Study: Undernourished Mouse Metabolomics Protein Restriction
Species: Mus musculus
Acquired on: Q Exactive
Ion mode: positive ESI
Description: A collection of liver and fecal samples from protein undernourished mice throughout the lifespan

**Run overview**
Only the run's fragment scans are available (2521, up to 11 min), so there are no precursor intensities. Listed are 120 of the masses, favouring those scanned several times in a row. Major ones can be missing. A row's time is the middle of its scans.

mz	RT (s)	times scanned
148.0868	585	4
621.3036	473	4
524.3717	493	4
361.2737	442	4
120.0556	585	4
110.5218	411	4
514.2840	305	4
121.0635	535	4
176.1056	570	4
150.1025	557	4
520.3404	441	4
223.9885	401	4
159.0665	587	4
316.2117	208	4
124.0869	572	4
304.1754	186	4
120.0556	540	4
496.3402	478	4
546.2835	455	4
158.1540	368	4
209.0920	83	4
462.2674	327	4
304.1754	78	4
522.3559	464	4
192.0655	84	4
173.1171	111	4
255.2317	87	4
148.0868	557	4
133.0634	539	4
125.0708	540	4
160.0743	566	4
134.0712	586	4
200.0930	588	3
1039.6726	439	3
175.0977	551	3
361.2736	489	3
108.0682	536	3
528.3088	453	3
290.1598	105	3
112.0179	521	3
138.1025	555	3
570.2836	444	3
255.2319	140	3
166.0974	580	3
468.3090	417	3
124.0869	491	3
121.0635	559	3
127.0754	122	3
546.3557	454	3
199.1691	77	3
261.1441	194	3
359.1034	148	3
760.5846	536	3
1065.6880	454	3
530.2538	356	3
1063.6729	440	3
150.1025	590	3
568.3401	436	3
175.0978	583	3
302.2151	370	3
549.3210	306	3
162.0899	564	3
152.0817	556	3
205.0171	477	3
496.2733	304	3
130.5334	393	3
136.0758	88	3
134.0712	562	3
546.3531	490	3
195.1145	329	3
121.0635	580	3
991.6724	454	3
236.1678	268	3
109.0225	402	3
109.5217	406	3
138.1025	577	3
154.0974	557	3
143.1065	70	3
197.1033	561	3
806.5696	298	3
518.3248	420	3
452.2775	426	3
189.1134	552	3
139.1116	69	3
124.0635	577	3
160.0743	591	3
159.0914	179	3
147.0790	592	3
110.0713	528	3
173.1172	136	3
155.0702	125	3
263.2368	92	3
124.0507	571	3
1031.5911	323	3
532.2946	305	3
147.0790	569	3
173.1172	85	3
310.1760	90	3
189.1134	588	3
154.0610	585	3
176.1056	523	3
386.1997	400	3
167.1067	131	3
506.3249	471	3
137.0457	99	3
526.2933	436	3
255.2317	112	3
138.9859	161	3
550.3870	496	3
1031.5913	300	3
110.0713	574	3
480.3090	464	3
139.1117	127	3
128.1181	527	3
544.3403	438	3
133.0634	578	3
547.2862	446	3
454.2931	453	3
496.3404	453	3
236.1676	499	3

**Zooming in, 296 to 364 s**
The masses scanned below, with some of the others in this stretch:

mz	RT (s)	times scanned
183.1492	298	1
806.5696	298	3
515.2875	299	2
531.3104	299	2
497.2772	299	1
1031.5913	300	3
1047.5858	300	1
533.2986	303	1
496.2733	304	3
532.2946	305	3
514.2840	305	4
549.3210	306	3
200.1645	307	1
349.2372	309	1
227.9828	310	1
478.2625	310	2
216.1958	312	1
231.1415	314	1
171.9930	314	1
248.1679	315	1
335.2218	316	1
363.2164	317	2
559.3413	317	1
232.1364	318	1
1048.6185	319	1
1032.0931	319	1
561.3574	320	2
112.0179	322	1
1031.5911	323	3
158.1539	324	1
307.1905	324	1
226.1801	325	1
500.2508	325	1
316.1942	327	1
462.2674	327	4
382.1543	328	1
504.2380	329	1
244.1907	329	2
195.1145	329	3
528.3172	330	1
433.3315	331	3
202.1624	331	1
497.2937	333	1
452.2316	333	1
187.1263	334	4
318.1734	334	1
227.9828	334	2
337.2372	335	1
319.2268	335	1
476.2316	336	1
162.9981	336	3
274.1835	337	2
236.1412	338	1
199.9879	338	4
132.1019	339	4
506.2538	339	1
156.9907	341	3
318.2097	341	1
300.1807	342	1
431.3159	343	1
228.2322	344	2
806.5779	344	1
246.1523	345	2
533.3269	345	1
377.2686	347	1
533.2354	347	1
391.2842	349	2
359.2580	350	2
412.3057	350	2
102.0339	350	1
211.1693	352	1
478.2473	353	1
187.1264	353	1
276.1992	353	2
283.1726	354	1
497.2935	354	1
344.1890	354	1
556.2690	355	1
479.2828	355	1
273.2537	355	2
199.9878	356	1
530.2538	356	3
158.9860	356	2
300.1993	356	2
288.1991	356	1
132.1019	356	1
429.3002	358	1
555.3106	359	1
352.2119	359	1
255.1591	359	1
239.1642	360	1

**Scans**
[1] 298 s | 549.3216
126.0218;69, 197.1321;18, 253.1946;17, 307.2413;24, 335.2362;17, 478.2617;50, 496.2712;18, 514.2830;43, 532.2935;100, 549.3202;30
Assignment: [M+NH4]+ of C26H45NO8S; a weak lead is CC(CC(O)C(=O)NCCS(=O)(=O)O)C1CCC2C3C(O)CC4CC(O)CCC4(C)C3CC(O)C12C or something close to it. Confidence 0.51. Class: Steroids and steroid derivatives.
Assigned peaks: 549.3202 precursor; 532.2935 C26H46NO8S+ (loss of NH3); 514.2830 C26H44NO7S+ (loss of H2O + NH3); 496.2712 C26H42NO6S+ (loss of 2 H2O + NH3); 478.2617 C26H40NO5S+; 253.1946 C19H25+; 197.1321 C15H17+; 126.0218 C2H8NO3S+
Candidates for C26H45NO8S [M+NH4]+, with the chance of each: CC(CC(O)C(=O)NCCS(=O)(=O)O)C1CCC2C3C(O)CC4CC(O)CCC4(C)C3CC(O)C12C (0.25); CC(CC(O)C(=O)NCCS(=O)(=O)O)C1CC(O)C2C3C(O)CC4CC(O)CCC4(C)C3CCC12C (0.07); something else (0.68)

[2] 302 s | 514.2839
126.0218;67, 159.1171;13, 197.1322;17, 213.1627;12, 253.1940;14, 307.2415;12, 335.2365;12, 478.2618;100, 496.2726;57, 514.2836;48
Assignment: Elutes with scan 1, and together they fit one molecule, C26H45NO8S, as [M+NH4]+ there and [M+H-H2O]+ here. That would make the ion C26H44NO7S+.
Assigned peaks: 514.2836 precursor; 496.2726 C26H42NO6S+ (loss of H2O); 478.2618 C26H40NO5S+ (loss of 2 H2O); 335.2365 C24H31O+; 307.2415 C23H31+; 253.1940 C19H25+; 213.1627 C16H21+; 197.1322 C15H17+; 159.1171 C12H15+; 126.0218 C2H8NO3S+

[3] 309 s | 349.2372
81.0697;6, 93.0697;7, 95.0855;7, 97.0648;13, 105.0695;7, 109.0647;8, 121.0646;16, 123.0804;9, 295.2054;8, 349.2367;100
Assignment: Level 3: related to the [M+H]+ ion of Oxandrolone, CC12COC(=O)CC1CCC1C2CCC2(C)C1CCC2(C)O, with +C2H2O (+42.0106 Da). Ion C21H33O4+, neutral C21H32O4. Treat the relationship as a lead only.
Assigned peaks: 349.2367 precursor; 295.2054 C21H27O+ (loss of 3 H2O); 123.0804 C8H11O+; 121.0646 C8H9O+; 109.0647 C7H9O+; 105.0695 C8H9+; 97.0648 C6H9O+; 95.0855 C7H11+; 93.0697 C7H9+; 81.0697 C6H9+

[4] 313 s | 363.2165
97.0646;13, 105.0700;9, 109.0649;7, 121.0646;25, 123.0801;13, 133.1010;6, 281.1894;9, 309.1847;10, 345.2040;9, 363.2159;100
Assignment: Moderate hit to Hydrocortisone, CC12CCC(=O)C=C1CCC1C2C(O)CC2(C)C1CCC2(O)C(=O)CO; C21H30O5 as [M+H]+. The formula is firmer than the structure.
Assigned peaks: 363.2159 precursor; 133.1010 C10H13+; 123.0801 C8H11O+; 121.0646 C8H9O+; 109.0649 C7H9O+; 105.0700 C8H9+; 97.0646 C6H9O+

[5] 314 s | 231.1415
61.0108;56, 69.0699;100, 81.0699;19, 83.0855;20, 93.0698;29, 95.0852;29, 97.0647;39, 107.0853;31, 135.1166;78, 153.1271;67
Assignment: Composition C12H23O2S+; not identified further. Confidence 0.99.
Assigned peaks: 153.1271 C10H17O+ (loss of C2H6OS); 135.1166 C10H15+; 107.0853 C8H11+; 97.0647 C6H9O+; 95.0852 C7H11+; 93.0698 C7H9+; 83.0855 C6H11+; 81.0699 C6H9+; 69.0699 C5H9+; 61.0108 C2H5S+

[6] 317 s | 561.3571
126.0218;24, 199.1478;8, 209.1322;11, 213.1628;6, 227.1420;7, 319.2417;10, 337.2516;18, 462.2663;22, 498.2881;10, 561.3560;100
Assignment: Tentative composition C28H53N2O7S+. Confidence 0.75.
Assigned peaks: 561.3560 precursor; 498.2881 C26H44NO6S+; 462.2663 C26H40NO4S+; 337.2516 C16H37N2O3S+; 319.2417 C16H35N2O2S+; 227.1420 C16H19O+; 213.1628 C16H21+; 199.1478 C15H19+; 126.0218 C2H8NO3S+

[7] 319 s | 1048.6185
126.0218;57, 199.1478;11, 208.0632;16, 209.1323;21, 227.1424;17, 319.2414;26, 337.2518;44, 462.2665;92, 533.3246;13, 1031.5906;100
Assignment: Composition C52H94N3O14S2+; not identified further. Another ion of the same compound would help confirm this. Confidence 0.98.
Assigned peaks: 1031.5906 C52H91N2O14S2+ (loss of NH3); 227.1424 C16H19O+; 208.0632 C7H14NO4S+; 199.1478 C15H19+; 126.0218 C2H8NO3S+

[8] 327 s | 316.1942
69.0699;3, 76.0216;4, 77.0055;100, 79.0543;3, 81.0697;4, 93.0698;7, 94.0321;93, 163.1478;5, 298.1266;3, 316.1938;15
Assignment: Composition C16H30NO3S+; not identified further. Confidence 0.92.
Assigned peaks: 316.1938 precursor; 163.1478 C12H19+; 94.0321 C2H8NOS+; 93.0698 C7H9+; 81.0697 C6H9+; 77.0055 C2H5OS+; 76.0216 C2H6NS+

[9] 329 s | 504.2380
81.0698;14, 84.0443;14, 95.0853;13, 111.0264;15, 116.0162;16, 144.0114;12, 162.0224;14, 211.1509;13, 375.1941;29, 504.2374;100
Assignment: Losses from the precursor: C5H7NO3 to 375.1941. Small ions: 95.0853 C7H11+, 84.0443 C4H6NO+, 81.0698 C6H9+.

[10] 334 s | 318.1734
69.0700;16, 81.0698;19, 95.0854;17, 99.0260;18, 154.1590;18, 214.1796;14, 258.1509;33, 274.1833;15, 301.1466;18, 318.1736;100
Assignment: Composition C15H28NO4S+; not identified further. Confidence 0.90.
Assigned peaks: 318.1736 precursor; 301.1466 C15H25O4S+ (loss of NH3); 274.1833 C14H28NO2S+ (loss of CO2); 258.1509 C13H24NO2S+ (loss of C2H4O2); 214.1796 C12H24NO2+; 154.1590 C10H20N+; 99.0260 C5H7S+; 95.0854 C7H11+; 81.0698 C6H9+; 69.0700 C5H9+

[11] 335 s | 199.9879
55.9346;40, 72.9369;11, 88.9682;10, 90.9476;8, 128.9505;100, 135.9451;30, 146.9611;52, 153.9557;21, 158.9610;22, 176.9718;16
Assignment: Reads as inorganic or metal-containing ion. Confidence 0.80.

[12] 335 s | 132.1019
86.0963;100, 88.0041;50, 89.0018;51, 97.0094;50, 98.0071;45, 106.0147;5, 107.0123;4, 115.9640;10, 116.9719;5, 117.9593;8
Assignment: [M+H]+ of C6H13NO2; a weak lead is Leucine, CC(C)CC(N)C(=O)O or something close to it. Much of the strong signal is not assigned to this ion.

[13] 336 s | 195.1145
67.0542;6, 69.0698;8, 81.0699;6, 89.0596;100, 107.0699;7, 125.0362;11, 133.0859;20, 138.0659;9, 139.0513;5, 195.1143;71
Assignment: Composition C8H20O3P+; not identified further.

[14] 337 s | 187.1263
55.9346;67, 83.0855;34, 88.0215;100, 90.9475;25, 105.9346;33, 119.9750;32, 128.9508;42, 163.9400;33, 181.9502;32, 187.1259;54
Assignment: Composition C9H19N2S+; not identified further. This scan alone may not settle the call. Much of the strong signal is not assigned to this ion.

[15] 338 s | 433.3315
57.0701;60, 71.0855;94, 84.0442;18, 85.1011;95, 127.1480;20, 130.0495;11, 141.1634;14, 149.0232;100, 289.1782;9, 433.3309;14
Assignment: Likely formula C27H44O4 ([M+H]+, ion C27H45O4+). Confidence 0.90. Class: Benzene and substituted derivatives.
Assigned peaks: 433.3309 precursor; 149.0232 C8H5O3+; 141.1634 C10H21+; 127.1480 C9H19+; 85.1011 C6H13+; 71.0855 C5H11+; 57.0701 C4H9+
Candidates for C27H44O4 [M+H]+, with the chance of each: CC(C)CCCCCCCOC(=O)c1ccccc1C(=O)OCCCCCCC(C)C (0.14); 2-O-decyl 1-O-nonyl benzene-1,2-dicarboxylate, CCCCCCCCCCOC(=O)c1ccccc1C(=O)OCCCCCCCCC (0.09); something else (0.77)

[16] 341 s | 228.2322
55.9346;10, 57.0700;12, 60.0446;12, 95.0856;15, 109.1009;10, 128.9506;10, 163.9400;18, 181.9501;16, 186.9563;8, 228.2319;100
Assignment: Likely formula C14H29NO ([M+H]+, ion C14H30NO+).

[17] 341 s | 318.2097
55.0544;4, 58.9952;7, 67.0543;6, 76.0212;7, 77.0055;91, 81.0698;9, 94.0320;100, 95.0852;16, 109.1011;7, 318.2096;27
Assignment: Composition C16H32NO3S+; not identified further. Confidence 0.96.
Assigned peaks: 318.2096 precursor; 109.1011 C8H13+; 95.0852 C7H11+; 94.0320 C2H8NOS+; 81.0698 C6H9+; 77.0055 C2H5OS+; 76.0212 C2H6NS+; 67.0543 C5H7+; 58.9952 C2H3S+; 55.0544 C4H7+

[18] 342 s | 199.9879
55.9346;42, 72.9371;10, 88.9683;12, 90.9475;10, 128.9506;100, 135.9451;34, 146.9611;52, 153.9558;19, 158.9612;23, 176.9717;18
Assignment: Reads as inorganic or metal-containing ion. Confidence 0.80.

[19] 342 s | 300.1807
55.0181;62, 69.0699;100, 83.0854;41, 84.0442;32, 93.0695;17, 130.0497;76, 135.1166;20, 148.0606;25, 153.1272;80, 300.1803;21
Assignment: Composition C15H26NO5+; not identified further. Confidence 1.00. Class: Carboxylic acids and derivatives.
Assigned peaks: 300.1803 precursor; 153.1272 C10H17O+; 148.0606 C5H10NO4+; 135.1166 C10H15+; 130.0497 C5H8NO3+; 93.0695 C7H9+; 84.0442 C4H6NO+; 83.0854 C6H11+; 69.0699 C5H9+; 55.0181 C3H3O+

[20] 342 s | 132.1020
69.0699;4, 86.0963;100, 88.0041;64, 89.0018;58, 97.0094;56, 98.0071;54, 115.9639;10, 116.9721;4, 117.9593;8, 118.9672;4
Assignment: Likely formula C6H13NO2 ([M+H]+, ion C6H14NO2+). Much of the strong signal is not assigned to this ion.

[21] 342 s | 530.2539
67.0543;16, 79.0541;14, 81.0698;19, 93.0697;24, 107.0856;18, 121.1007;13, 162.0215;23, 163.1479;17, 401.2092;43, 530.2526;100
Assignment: Small ions: 163.1479 C12H19+, 121.1007 C9H13+, 107.0856 C8H11+, 93.0697 C7H9+, 81.0698 C6H9+, 79.0541 C6H7+, 67.0543 C5H7+. Ranked ion formulas (unconfirmed): C24H40N3O8S+, score 0.10.

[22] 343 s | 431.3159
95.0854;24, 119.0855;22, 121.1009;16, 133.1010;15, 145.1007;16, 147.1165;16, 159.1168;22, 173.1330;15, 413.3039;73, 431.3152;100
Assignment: Likely CC(CCCC(CO)C(=O)O)C1CCC2C3C(O)CC4CC(O)CCC4(C)C3CC(O)C12C or a close isomer (C27H46O6, [M+H-2H2O]+). Confidence 0.86. Class: Steroids and steroid derivatives.
Assigned peaks: 431.3152 precursor; 413.3039 C27H41O3+ (loss of H2O); 173.1330 C13H17+; 159.1168 C12H15+; 147.1165 C11H15+; 145.1007 C11H13+; 133.1010 C10H13+; 121.1009 C9H13+; 119.0855 C9H11+; 95.0854 C7H11+
Candidates for C27H46O6 [M+H-2H2O]+, with the chance of each: CC(CCCC(CO)C(=O)O)C1CCC2C3C(O)CC4CC(O)CCC4(C)C3CC(O)C12C (0.15); CC(CCC(O)C(C)C(=O)O)C1CCC2C3C(O)CC4CC(O)CCC4(C)C3CC(O)C12C (0.07); CC(CC(O)CC(C)C1CCC2C3C(O)CC4CC(O)CCC4(C)C3CC(O)C12C)C(=O)O (0.04); something else (0.74)

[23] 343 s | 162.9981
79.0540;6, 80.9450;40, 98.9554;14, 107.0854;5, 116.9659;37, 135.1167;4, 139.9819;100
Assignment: Reads as inorganic or metal-containing ion. Confidence 0.80.

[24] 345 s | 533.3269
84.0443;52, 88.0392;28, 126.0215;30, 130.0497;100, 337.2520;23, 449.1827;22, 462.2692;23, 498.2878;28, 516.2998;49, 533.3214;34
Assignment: [M+NH4]+ of C26H45NO7S; a weak lead is Taurocholic acid, CC(CCC(=O)NCCS(=O)(=O)O)C1CCC2C3C(O)CC4CC(O)CCC4(C)C3CC(O)C12C or something close to it. Confidence 0.56. Class: Steroids and steroid derivatives.
Assigned peaks: 533.3214 precursor; 516.2998 C26H46NO7S+ (loss of NH3); 498.2878 C26H44NO6S+ (loss of H2O + NH3); 130.0497 C5H8NO3+; 126.0215 C2H8NO3S+; 88.0392 C3H6NO2+; 84.0443 C4H6NO+

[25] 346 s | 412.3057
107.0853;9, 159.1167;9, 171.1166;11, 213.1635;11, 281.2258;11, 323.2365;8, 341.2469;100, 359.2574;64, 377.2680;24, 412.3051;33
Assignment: Composition C23H42NO5+; not identified further. Confidence 1.00.
Assigned peaks: 412.3051 precursor; 377.2680 C23H37O4+ (loss of H2O + NH3); 359.2574 C23H35O3+ (loss of 2 H2O + NH3); 341.2469 C23H33O2+; 323.2365 C23H31O+; 281.2258 C21H29+; 213.1635 C16H21+; 171.1166 C13H15+; 159.1167 C12H15+; 107.0853 C8H11+

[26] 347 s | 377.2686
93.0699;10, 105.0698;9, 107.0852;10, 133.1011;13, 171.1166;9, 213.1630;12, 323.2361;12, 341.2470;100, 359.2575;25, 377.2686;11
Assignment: Composition C23H37O4+; not identified further. Confidence 1.00. Class: Steroids and steroid derivatives.
Assigned peaks: 377.2686 precursor; 359.2575 C23H35O3+ (loss of H2O); 341.2470 C23H33O2+ (loss of 2 H2O); 323.2361 C23H31O+ (loss of 3 H2O); 213.1630 C16H21+; 171.1166 C13H15+; 133.1011 C10H13+; 107.0852 C8H11+; 105.0698 C8H9+; 93.0699 C7H9+

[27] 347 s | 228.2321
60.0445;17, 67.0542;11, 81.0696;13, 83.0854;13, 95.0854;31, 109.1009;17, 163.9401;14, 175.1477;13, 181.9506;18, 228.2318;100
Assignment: Likely formula C14H29NO ([M+H]+, ion C14H30NO+). Confidence 0.77.
Assigned peaks: 228.2318 precursor; 109.1009 C8H13+; 95.0854 C7H11+; 83.0854 C6H11+; 81.0696 C6H9+; 67.0542 C5H7+; 60.0445 C2H6NO+

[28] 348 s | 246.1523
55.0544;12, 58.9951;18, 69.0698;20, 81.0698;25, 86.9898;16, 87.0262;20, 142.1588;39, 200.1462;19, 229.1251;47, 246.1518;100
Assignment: Tentatively 2-octyl-1,3-thiazolidine-4-carboxylic acid, CCCCCCCCC1NC(C(=O)O)CS1 (C12H23NO2S, [M+H]+). Confidence 0.70.
Assigned peaks: 246.1518 precursor; 229.1251 C12H21O2S+ (loss of NH3); 200.1462 C11H22NS+ (loss of CH2O2); 142.1588 C9H20N+; 87.0262 C4H7S+; 86.9898 C3H3OS+; 81.0698 C6H9+; 69.0698 C5H9+; 58.9951 C2H3S+; 55.0544 C4H7+
Candidates for C12H23NO2S [M+H]+, with the chance of each: 2-octyl-1,3-thiazolidine-4-carboxylic acid, CCCCCCCCC1NC(C(=O)O)CS1 (0.70); something else (0.30)

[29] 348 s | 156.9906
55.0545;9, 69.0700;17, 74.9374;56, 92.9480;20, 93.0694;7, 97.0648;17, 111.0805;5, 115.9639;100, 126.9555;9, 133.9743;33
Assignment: Reads as inorganic or metal-containing ion. Confidence 0.80.

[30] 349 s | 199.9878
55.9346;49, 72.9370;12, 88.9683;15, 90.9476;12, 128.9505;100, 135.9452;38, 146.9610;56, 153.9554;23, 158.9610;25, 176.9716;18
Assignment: Reads as inorganic or metal-containing ion. Confidence 0.80.

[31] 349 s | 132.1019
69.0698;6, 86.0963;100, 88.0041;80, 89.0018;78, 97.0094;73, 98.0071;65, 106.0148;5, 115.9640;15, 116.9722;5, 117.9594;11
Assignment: [M+H]+ of C6H13NO2; a weak lead is Leucine, CC(C)CC(N)C(=O)O or something close to it. Much of the strong signal is not assigned to this ion.

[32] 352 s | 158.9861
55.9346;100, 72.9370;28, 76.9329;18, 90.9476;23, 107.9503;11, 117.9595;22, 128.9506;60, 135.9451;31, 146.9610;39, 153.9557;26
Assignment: Reads as inorganic or metal-containing ion. Confidence 0.80.

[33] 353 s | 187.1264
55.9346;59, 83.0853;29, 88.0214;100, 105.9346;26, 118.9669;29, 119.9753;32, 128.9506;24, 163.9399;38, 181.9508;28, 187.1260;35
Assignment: Composition C9H19N2S+; not identified further. This scan alone may not settle the call. Much of the strong signal is not assigned to this ion.

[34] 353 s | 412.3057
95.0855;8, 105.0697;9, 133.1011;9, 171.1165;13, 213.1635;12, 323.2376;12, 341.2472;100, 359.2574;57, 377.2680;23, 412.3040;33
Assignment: Tentatively Norcholic acid, CC(CC(=O)O)C1CCC2C3C(O)CC4CC(O)CCC4(C)C3CC(O)C12C (C23H38O5, [M+NH4]+). Confidence 0.52. Class: Steroids and steroid derivatives.
Assigned peaks: 412.3040 precursor; 377.2680 C23H37O4+ (loss of H2O + NH3); 359.2574 C23H35O3+ (loss of 2 H2O + NH3); 341.2472 C23H33O2+; 323.2376 C23H31O+; 213.1635 C16H21+; 171.1165 C13H15+; 133.1011 C10H13+; 105.0697 C8H9+; 95.0855 C7H11+
Candidates for C23H38O5 [M+NH4]+, with the chance of each: Norcholic acid, CC(CC(=O)O)C1CCC2C3C(O)CC4CC(O)CCC4(C)C3CC(O)C12C (0.52); CC(CCC(=O)O)C1CCC2C1C(O)CC1C2C(O)CC2CC(O)CCC21C (0.08); CC(CCC(=O)O)C1CCC2C3C(O)CC4CC(O)CCC4C3CC(O)C12C (0.05); Noravicholic acid, CC(CC(=O)O)C1C(O)CC2C3C(O)CC4CC(O)CCC4(C)C3CCC21C (0.04); CC(CCC(=O)O)C1C(O)CC2C1CCC1C2C(O)CC2CC(O)CCC21C (0.04); something else (0.27)

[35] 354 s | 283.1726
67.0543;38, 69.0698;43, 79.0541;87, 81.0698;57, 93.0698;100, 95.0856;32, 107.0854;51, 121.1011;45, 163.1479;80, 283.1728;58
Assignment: Composition C16H27O2S+; not identified further. Another ion of the same compound would help confirm this. Confidence 0.91.
Assigned peaks: 283.1728 precursor; 163.1479 C12H19+; 121.1011 C9H13+; 107.0854 C8H11+; 95.0856 C7H11+; 93.0698 C7H9+; 81.0698 C6H9+; 79.0541 C6H7+; 69.0698 C5H9+; 67.0543 C5H7+

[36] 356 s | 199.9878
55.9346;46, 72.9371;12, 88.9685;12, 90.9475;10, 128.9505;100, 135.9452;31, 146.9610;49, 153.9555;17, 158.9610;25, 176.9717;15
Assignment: Reads as inorganic or metal-containing ion. Confidence 0.80.

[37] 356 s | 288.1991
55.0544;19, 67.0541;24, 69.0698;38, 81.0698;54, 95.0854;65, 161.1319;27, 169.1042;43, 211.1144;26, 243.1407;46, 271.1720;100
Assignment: Tentative composition C15H30NO2S+. Confidence 0.79.
Assigned peaks: 271.1720 C15H27O2S+ (loss of NH3); 243.1407 C13H23O2S+ (loss of C2H7N); 211.1144 C12H19OS+; 169.1042 C10H17S+; 161.1319 C12H17+; 95.0854 C7H11+; 81.0698 C6H9+; 69.0698 C5H9+; 67.0541 C5H7+; 55.0544 C4H7+

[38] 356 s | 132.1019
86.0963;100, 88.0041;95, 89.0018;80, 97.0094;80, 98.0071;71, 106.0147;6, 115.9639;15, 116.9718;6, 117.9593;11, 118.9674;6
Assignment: [M+H]+ of C6H13NO2; a weak lead is Leucine, CC(C)CC(N)C(=O)O or something close to it. Much of the strong signal is not assigned to this ion.

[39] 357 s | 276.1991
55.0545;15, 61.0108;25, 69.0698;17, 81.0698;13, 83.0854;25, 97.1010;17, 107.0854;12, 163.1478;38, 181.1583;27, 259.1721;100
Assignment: Tentative composition C14H30NO2S+. This scan alone may not settle the call. Confidence 0.74.
Assigned peaks: 259.1721 C14H27O2S+ (loss of NH3); 181.1583 C12H21O+; 163.1478 C12H19+; 107.0854 C8H11+; 97.1010 C7H13+; 83.0854 C6H11+; 81.0698 C6H9+; 69.0698 C5H9+; 61.0108 C2H5S+; 55.0545 C4H7+
Candidates for C14H26O2S [M+NH4]+, with the chance of each: CCCCCCCCCC1CC(=O)OCCS1 (in silico) (0.10); something else (0.90)

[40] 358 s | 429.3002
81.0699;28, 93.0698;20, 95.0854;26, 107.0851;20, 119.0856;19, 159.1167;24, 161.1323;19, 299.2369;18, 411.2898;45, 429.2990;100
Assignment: Composition C27H41O4+; not identified further. Confidence 1.00.
Assigned peaks: 429.2990 precursor; 411.2898 C27H39O3+ (loss of H2O); 299.2369 C21H31O+; 161.1323 C12H17+; 159.1167 C12H15+; 119.0856 C9H11+; 107.0851 C8H11+; 95.0854 C7H11+; 93.0698 C7H9+; 81.0699 C6H9+

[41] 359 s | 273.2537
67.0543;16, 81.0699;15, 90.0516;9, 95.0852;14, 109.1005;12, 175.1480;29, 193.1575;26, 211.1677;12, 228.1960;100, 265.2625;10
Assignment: Tentative composition C15H33N2O2+. This scan alone may not settle the call. Confidence 0.72.
Assigned peaks: 228.1960 C13H26NO2+ (loss of C2H7N); 109.1005 C8H13+; 95.0852 C7H11+; 81.0699 C6H9+; 67.0543 C5H7+

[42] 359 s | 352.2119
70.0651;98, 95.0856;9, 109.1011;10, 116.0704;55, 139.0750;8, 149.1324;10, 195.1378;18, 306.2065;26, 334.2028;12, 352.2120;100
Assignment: Likely formula C19H29NO5 ([M+H]+, ion C19H30NO5+). Confidence 0.93. Class: Carboxylic acids and derivatives.
Assigned peaks: 352.2120 precursor; 306.2065 C18H28NO3+ (loss of CH2O2); 195.1378 C12H19O2+; 149.1324 C11H17+; 139.0750 C8H11O2+; 116.0704 C5H10NO2+; 109.1011 C8H13+; 95.0856 C7H11+; 70.0651 C4H8N+

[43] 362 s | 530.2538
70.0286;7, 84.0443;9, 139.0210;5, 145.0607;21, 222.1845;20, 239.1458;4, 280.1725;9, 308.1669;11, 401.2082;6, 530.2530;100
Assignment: Small ions: 145.0607 C5H9N2O3+, 84.0443 C4H6NO+, 70.0286 C3H4NO+. Ranked ion formulas (unconfirmed): C24H40N3O8S+, score 0.29.

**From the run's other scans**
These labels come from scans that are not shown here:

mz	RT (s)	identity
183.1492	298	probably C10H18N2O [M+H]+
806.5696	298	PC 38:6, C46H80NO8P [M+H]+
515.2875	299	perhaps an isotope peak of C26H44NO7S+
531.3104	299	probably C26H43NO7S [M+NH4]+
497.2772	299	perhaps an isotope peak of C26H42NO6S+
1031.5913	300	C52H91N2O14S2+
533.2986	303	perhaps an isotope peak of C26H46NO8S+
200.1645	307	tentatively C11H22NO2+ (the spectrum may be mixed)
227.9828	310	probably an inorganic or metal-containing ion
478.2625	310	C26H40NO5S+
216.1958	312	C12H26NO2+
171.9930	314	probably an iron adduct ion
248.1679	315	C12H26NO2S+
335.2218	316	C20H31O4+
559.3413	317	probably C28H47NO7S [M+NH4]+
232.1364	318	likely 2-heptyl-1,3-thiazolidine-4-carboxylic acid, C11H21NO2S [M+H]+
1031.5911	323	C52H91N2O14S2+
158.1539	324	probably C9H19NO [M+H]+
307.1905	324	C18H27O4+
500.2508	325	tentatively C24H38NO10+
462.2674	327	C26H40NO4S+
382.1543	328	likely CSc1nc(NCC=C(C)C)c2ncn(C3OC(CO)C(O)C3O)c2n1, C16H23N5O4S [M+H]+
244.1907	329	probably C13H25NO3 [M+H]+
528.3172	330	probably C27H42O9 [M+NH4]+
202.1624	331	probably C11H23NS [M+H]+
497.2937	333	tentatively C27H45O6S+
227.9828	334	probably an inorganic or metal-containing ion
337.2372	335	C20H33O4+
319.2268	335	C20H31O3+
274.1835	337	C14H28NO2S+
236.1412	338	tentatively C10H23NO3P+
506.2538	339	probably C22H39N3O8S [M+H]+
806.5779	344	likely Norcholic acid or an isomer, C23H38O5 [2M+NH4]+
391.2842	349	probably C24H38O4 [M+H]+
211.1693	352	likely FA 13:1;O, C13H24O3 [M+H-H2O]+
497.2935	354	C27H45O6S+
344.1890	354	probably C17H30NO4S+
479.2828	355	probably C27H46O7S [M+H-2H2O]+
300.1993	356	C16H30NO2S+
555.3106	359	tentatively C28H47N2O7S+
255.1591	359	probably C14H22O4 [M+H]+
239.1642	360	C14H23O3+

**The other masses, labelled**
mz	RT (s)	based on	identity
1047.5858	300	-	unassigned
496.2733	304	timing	probably [M+H-2H2O]+ of the molecule that gives 549.3210 (C26H45NO8S)
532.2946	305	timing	probably [M+H]+ of the molecule that gives 549.3210 (C26H45NO8S)
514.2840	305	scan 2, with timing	probably [M+H-H2O]+ of the molecule that gives 549.3210 (C26H45NO8S)
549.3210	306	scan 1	tentatively CC(CC(O)C(=O)NCCS(=O)(=O)O)C1CCC2C3C(O)CC4CC(O)CCC4(C)C3CC(O)C12C or an isomer, C26H45NO8S [M+NH4]+
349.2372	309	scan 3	probably C21H32O4 [M+H]+
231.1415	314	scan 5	C12H23O2S+
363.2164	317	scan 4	tentatively Hydrocortisone or an isomer, C21H30O5 [M+H]+
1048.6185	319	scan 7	probably C52H94N3O14S2+
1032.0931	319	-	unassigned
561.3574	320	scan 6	tentatively C28H53N2O7S+
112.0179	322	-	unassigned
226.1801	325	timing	probably [M+H-H2O]+ of the molecule that gives 244.1907 (C13H25NO3)
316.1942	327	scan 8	C16H30NO3S+
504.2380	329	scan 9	unassigned
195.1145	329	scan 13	probably C8H20O3P+
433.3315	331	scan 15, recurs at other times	probably C27H44O4 [M+H]+ (perhaps background, or a peak's tail)
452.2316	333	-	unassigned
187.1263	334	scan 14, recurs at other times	probably C9H19N2S+ (the spectrum may be mixed) (perhaps background, or a peak's tail)
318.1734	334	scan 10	C15H28NO4S+
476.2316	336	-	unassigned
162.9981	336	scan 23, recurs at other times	probably an inorganic or metal-containing ion (perhaps background, or a peak's tail)
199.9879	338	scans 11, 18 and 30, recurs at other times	probably an inorganic or metal-containing ion (perhaps background, or a peak's tail)
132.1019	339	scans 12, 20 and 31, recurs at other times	tentatively Leucine or an isomer, C6H13NO2 [M+H]+ (the spectrum may be mixed) (perhaps background, or a peak's tail)
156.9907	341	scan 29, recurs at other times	probably an inorganic or metal-containing ion (perhaps background, or a peak's tail)
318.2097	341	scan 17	C16H32NO3S+
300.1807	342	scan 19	C15H26NO5+
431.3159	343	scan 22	likely CC(CCCC(CO)C(=O)O)C1CCC2C3C(O)CC4CC(O)CCC4(C)C3CC(O)C12C or an isomer, C27H46O6 [M+H-2H2O]+
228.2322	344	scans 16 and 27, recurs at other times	probably C14H29NO [M+H]+ (perhaps background, or a peak's tail)
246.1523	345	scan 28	tentatively 2-octyl-1,3-thiazolidine-4-carboxylic acid, C12H23NO2S [M+H]+
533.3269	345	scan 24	tentatively Taurocholic acid or an isomer, C26H45NO7S [M+NH4]+
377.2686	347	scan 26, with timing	probably [M+H-H2O]+ of the molecule that gives 806.5779 (likely Norcholic acid or an isomer)
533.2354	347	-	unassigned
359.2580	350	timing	probably [M+H-2H2O]+ of the molecule that gives 412.3057 (tentatively Norcholic acid)
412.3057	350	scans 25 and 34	tentatively Norcholic acid, C23H38O5 [M+NH4]+
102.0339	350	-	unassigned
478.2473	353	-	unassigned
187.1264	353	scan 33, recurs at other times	probably C9H19N2S+ (the spectrum may be mixed) (perhaps background, or a peak's tail)
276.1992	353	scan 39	tentatively C14H30NO2S+
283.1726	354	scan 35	probably C16H27O2S+
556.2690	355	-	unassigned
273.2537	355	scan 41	tentatively C15H33N2O2+
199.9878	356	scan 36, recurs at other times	probably an inorganic or metal-containing ion (perhaps background, or a peak's tail)
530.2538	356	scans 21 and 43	unassigned
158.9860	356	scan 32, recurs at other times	probably an inorganic or metal-containing ion (perhaps background, or a peak's tail)
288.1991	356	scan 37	tentatively C15H30NO2S+
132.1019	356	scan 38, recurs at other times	tentatively Leucine or an isomer, C6H13NO2 [M+H]+ (the spectrum may be mixed) (perhaps background, or a peak's tail)
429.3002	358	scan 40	C27H41O4+
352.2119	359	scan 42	probably C19H29NO5 [M+H]+

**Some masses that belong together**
- At 306 s, 4 masses probably come from one molecule, tentatively CC(CC(O)C(=O)NCCS(=O)(=O)O)C1CCC2C3C(O)CC4CC(O)CCC4(C)C3CC(O)C12C or an isomer (C26H45NO8S): 549.3210 [M+NH4]+, 532.2946 [M+H]+, 514.2840 [M+H-H2O]+ and 496.2733 [M+H-2H2O]+.
- At 329 s, 2 masses probably come from one molecule, C13H25NO3: 244.1907 [M+H]+ and 226.1801 [M+H-H2O]+.
- At 344 s, 2 masses probably come from one molecule, likely Norcholic acid or an isomer (C23H38O5): 806.5779 [2M+NH4]+ and 377.2686 [M+H-H2O]+.
- At 350 s, 2 masses probably come from one molecule, tentatively Norcholic acid (C23H38O5): 412.3057 [M+NH4]+ and 359.2580 [M+H-2H2O]+.